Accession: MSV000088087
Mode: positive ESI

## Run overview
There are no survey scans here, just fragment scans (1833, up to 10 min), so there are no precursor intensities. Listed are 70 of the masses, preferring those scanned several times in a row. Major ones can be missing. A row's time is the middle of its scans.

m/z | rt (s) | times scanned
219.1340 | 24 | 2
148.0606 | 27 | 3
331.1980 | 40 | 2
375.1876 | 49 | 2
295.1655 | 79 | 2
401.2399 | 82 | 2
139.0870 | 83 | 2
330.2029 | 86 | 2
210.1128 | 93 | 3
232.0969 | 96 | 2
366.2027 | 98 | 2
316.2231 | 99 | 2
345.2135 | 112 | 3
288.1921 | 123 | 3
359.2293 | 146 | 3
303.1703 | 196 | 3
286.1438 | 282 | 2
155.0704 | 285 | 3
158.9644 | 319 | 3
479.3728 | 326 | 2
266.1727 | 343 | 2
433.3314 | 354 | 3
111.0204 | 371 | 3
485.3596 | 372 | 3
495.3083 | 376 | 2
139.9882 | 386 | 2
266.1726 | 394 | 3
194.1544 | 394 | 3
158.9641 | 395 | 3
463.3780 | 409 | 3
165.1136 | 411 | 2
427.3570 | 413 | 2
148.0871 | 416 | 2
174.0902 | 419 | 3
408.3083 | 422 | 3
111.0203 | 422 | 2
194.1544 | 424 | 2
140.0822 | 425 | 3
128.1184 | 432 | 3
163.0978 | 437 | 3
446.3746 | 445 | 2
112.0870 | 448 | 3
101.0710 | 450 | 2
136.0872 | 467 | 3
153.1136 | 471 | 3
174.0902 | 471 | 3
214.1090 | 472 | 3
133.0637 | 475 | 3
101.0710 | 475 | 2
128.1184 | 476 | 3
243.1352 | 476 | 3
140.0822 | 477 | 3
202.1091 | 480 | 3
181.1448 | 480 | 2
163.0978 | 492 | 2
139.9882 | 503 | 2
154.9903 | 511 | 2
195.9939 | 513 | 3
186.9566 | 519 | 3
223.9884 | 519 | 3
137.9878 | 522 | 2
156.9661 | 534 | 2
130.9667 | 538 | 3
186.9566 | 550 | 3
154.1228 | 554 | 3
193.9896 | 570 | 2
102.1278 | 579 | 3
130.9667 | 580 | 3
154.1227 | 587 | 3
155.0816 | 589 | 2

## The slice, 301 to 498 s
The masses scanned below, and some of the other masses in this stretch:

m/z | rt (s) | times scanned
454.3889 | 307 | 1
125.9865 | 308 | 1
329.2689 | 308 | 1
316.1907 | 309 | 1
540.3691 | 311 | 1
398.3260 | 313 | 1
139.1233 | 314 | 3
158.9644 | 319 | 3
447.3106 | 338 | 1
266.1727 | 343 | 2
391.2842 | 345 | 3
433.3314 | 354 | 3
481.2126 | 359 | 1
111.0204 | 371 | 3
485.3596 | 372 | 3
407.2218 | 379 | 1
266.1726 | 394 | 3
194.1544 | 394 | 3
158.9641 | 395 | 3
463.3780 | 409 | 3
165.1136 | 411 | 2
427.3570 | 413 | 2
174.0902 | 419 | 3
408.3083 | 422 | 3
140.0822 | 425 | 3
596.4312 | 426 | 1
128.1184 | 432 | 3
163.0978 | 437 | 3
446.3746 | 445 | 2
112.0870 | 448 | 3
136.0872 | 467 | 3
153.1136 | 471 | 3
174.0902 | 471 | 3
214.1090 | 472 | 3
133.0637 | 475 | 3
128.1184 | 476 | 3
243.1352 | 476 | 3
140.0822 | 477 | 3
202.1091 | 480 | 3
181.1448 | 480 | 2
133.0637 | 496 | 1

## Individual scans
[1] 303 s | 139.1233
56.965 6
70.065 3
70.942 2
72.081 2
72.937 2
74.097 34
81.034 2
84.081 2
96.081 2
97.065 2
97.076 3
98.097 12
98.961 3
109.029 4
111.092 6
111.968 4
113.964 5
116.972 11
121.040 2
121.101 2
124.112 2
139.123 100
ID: Ion formula probably C8H15N2+. A better scan would help confirm this.
Fragment ions: 70.065: C4H8N+ loss of C4H7N; 72.081: C4H10N+ loss of C4H5N; 74.097: C4H12N+ loss of C4H3N; 84.081: C5H10N+ loss of C3H5N; 96.081: C6H10N+ loss of C2H5N; 97.076: C5H9N2+ loss of C3H6; 98.097: C6H12N+ loss of C2H3N; 111.092: C6H11N2+ loss of C2H4; 139.123: C8H15N2+ (precursor)

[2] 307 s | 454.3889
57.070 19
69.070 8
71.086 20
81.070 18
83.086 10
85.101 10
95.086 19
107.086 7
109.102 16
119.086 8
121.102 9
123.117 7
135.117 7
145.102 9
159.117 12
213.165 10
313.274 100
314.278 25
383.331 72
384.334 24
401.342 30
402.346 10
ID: Tentatively 5beta-cholestane-3alpha,7alpha,12alpha,26-tetrol, CC(CO)CCCC(C)C1CCC2C3C(O)CC4CC(O)CCC4(C)C3CC(O)C12C or a related isomer (C27H48O4, [M+NH4]+). Likely class: Steroids and steroid derivatives.
Fragment ions: 57.070: C4H9+; 69.070: C5H9+; 71.086: C5H11+; 81.070: C6H9+; 83.086: C6H11+; 85.101: C6H13+; 95.086: C7H11+; 107.086: C8H11+; 109.102: C8H13+; 119.086: C9H11+; 121.102: C9H13+; 123.117: C9H15+; 135.117: C10H15+; 145.102: C11H13+; 159.117: C12H15+; 213.165: C16H21+; 313.274: C19H37O3+ loss of C8H15NO; 383.331: C27H43O+; 401.342: C27H45O2+ loss of 2 H2O + NH3
Ranked candidates for C27H48O4 [M+NH4]+: 5beta-cholestane-3alpha,7alpha,12alpha,26-tetrol, CC(CO)CCCC(C)C1CCC2C3C(O)CC4CC(O)CCC4(C)C3CC(O)C12C 0.11; other 0.89

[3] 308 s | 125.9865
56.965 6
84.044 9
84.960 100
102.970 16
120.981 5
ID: Likely calcium adduct ion: CaC3H4NO2+.

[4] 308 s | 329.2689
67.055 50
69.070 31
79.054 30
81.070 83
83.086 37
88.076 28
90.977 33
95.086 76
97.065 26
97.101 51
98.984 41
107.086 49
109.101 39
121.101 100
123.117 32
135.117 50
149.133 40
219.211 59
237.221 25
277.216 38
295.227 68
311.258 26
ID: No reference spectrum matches. No formula scored well. Losses from the precursor: H2O to 311.258. Low-mass fragments fit 123.117 C9H15+, 121.101 C9H13+, 109.101 C8H13+, 107.086 C8H11+, 97.101 C7H13+, 97.065 C6H9O+, 95.086 C7H11+, 88.076 C4H10NO+, 83.086 C6H11+, 81.070 C6H9+, 79.054 C6H7+, 69.070 C5H9+, 67.055 C5H7+.

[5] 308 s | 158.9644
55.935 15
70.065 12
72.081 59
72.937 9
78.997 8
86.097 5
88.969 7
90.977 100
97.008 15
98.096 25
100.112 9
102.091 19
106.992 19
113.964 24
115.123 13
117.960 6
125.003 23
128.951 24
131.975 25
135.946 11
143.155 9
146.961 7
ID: Reads as salt cluster ion. A better scan would help confirm this.

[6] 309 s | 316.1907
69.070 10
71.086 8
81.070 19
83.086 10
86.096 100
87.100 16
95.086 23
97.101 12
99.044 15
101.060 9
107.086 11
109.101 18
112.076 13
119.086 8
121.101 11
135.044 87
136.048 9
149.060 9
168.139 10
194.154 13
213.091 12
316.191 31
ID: [M+H]+ of C19H25NO3, probably piperettine, O=C(CCCCC=Cc1ccc2c(c1)OCO2)N1CCCCC1. Likely class: Benzodioxoles.
Fragment ions: 69.070: C5H9+; 71.086: C5H11+; 81.070: C6H9+; 83.086: C6H11+; 86.096: C5H12N+ from *N1CCCCC1; 95.086: C7H11+; 97.101: C7H13+; 99.044: C5H7O2+; 101.060: C5H9O2+; 107.086: C8H11+; 109.101: C8H13+; 112.076: C6H10NO+ from *C(=O)N1CCCCC1; 119.086: C9H11+ loss of C10H15NO3; 121.101: C9H13+ loss of C10H13NO3; 135.044: C8H7O2+ loss of C11H19NO; 149.060: C9H9O2+ from *C=Cc1ccc2c(c1)OCO2; 168.139: C10H18NO+ from *CCCCC(=O)N1CCCCC1; 194.154: C12H20NO+ from *C=CCCCCC(=O)N1CCCCC1; 213.091: C14H13O2+ loss of C5H13NO; 316.191: C19H26NO3+ (precursor)
Ranked candidates for C19H25NO3 [M+H]+: piperettine, O=C(CCCCC=Cc1ccc2c(c1)OCO2)N1CCCCC1 0.75; other 0.25

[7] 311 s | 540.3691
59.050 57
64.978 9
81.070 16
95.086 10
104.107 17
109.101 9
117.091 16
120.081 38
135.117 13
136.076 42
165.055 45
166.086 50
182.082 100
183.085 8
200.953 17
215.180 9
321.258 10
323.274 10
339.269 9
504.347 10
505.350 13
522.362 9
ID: Composition C33H50NO5+; not identified further. Likely class: Steroids and steroid derivatives.
Fragment ions: 59.050: C3H7O+; 81.070: C6H9+; 95.086: C7H11+; 104.107: C5H14NO+; 109.101: C8H13+; 117.091: C6H13O2+; 120.081: C8H10N+; 135.117: C10H15+; 136.076: C8H10NO+; 165.055: C9H9O3+; 166.086: C9H12NO2+; 182.082: C9H12NO3+; 215.180: C16H23+; 321.258: C24H33+; 323.274: C24H35+; 339.269: C24H35O+; 504.347: C33H46NO3+ loss of 2 H2O

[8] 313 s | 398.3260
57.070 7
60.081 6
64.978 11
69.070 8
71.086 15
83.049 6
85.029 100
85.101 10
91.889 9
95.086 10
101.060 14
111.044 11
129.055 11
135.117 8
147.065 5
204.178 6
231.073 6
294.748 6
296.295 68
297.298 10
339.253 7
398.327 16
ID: Fragments are those of a acylcarnitine. Mass fits CAR 16:1, C23H43NO4, as [M+H]+.
Fragment ions: 57.070: C4H9+; 60.081: C3H10N+; 69.070: C5H9+; 71.086: C5H11+; 83.049: C5H7O+; 85.029: C4H5O2+; 85.101: C6H13+; 95.086: C7H11+; 101.060: C5H9O2+; 111.044: C6H7O2+; 129.055: C6H9O3+; 135.117: C10H15+; 147.065: C6H11O4+; 296.295: C19H38NO+ loss of C4H6O3; 339.253: C20H35O4+ loss of C3H9N; 398.327: C23H44NO4+ (precursor)

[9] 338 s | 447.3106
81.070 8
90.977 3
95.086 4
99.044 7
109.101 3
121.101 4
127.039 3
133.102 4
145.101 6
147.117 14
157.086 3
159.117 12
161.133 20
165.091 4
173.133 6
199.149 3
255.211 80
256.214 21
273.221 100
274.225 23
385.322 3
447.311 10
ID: C27H43O5+; most likely C27H42O5 as [M+H]+. No structure assigned. Likely class: Steroids and steroid derivatives.
Fragment ions: 81.070: C6H9+; 99.044: C5H7O2+; 121.101: C9H13+; 145.101: C11H13+; 147.117: C11H15+; 159.117: C12H15+; 161.133: C12H17+; 173.133: C13H17+; 255.211: C19H27+ loss of C8H16O5; 273.221: C19H29O+ loss of C8H14O4; 447.311: C27H43O5+ (precursor)

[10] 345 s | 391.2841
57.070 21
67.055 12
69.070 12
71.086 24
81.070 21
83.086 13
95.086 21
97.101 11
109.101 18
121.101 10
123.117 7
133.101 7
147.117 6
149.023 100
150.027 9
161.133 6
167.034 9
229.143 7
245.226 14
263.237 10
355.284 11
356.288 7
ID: C24H39O4+; most likely C24H38O4 as [M+H]+. No structure assigned.
Fragment ions: 57.070: C4H9+; 67.055: C5H7+; 69.070: C5H9+; 71.086: C5H11+; 81.070: C6H9+; 83.086: C6H11+; 95.086: C7H11+; 97.101: C7H13+; 109.101: C8H13+; 121.101: C9H13+; 123.117: C9H15+; 133.101: C10H13+; 147.117: C11H15+; 149.023: C8H5O3+; 161.133: C12H17+; 167.034: C8H7O4+; 229.143: C12H21O4+ loss of C12H18; 245.226: C18H29+ loss of C6H10O4; 263.237: C18H31O+ loss of C6H8O3

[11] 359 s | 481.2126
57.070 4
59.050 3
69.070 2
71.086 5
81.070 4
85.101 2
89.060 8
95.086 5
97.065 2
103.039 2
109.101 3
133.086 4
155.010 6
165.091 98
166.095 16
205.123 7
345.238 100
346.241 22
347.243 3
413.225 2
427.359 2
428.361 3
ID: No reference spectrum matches. No formula scored well. Low-mass fragments fit 95.086 C7H11+, 89.060 C4H9O2+.

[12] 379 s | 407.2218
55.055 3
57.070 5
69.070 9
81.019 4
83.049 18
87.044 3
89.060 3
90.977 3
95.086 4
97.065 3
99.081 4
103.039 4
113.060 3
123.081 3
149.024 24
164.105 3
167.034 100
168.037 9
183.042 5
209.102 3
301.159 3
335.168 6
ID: Ion formula probably C26H31O4+.
Fragment ions: 57.070: C4H9+; 69.070: C5H9+; 83.049: C5H7O+; 95.086: C7H11+; 149.024: C8H5O3+; 167.034: C8H7O4+
Ranked candidates for C26H30O4 [M+H]+: nicolaioidesin A, COc1cc(O)c(C(=O)C2C(CC=C(C)C)C(C)=CCC2c2ccccc2)c(O)c1 0.21; other 0.79

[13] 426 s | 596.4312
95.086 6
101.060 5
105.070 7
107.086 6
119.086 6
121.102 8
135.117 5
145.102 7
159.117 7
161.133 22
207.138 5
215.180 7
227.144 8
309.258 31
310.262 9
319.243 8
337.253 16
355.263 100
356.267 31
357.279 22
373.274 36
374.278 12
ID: C37H58NO5+; most likely C37H54O5 as [M+NH4]+. No structure assigned.
Fragment ions: 95.086: C7H11+; 101.060: C5H9O2+; 105.070: C8H9+; 107.086: C8H11+; 119.086: C9H11+; 121.102: C9H13+; 135.117: C10H15+; 145.102: C11H13+; 159.117: C12H15+; 161.133: C12H17+; 207.138: C13H19O2+; 215.180: C16H23+; 227.144: C16H19O+; 309.258: C23H33+; 319.243: C24H31+; 337.253: C24H33O+; 355.263: C24H35O2+; 357.279: C24H37O2+; 373.274: C24H37O3+
Ranked candidates for C37H54O5 [M+NH4]+: CC(C)Cc1ccc(C(C)C(=O)OC2CCC3(C)C(CCC4C3CC(=O)C3(C)C(C(C)CCC(=O)O)CCC43)C2)cc1 (in silico) 0.18; other 0.82

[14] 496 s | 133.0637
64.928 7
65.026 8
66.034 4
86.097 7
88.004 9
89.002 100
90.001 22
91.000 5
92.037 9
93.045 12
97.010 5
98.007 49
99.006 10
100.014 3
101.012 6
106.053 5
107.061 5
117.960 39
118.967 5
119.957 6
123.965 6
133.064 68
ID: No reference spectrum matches. No formula scored well. Low-mass fragments fit 93.045 C5H5N2+, 86.097 C5H12N+.

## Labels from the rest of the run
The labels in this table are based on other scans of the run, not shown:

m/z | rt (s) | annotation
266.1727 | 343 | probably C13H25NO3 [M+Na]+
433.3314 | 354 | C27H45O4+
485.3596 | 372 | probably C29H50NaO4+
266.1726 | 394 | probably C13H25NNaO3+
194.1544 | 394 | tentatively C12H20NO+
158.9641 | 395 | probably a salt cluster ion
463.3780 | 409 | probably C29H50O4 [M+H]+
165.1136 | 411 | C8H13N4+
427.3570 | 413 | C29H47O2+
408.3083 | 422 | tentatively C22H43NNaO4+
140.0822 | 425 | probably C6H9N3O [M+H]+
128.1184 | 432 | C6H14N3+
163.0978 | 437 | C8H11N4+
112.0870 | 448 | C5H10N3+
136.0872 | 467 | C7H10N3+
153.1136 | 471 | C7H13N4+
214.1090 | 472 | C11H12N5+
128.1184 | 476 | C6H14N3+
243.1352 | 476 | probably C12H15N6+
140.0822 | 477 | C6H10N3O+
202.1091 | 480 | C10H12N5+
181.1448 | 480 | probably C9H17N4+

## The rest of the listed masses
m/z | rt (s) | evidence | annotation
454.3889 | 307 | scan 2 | tentatively 5beta-cholestane-3alpha,7alpha,12alpha,26-tetrol or an isomer, C27H48O4 [M+NH4]+
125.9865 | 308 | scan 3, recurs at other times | probably a calcium adduct ion (perhaps background, or a peak's tail)
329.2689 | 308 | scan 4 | not assigned
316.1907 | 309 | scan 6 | likely piperettine, C19H25NO3 [M+H]+
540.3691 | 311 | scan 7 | C33H50NO5+
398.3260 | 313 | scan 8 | CAR 16:1, C23H43NO4 [M+H]+
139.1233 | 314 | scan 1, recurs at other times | tentatively C8H15N2+ (perhaps background, or a peak's tail)
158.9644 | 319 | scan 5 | probably a salt cluster ion
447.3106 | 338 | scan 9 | probably C27H42O5 [M+H]+
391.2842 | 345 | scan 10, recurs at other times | probably C24H38O4 [M+H]+ (perhaps background, or a peak's tail)
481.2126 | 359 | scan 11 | not assigned
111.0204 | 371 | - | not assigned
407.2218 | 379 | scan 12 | tentatively C26H31O4+
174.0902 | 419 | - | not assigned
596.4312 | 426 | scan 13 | probably C37H54O5 [M+NH4]+
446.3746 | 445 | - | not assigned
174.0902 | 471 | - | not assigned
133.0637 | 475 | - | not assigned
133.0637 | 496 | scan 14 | not assigned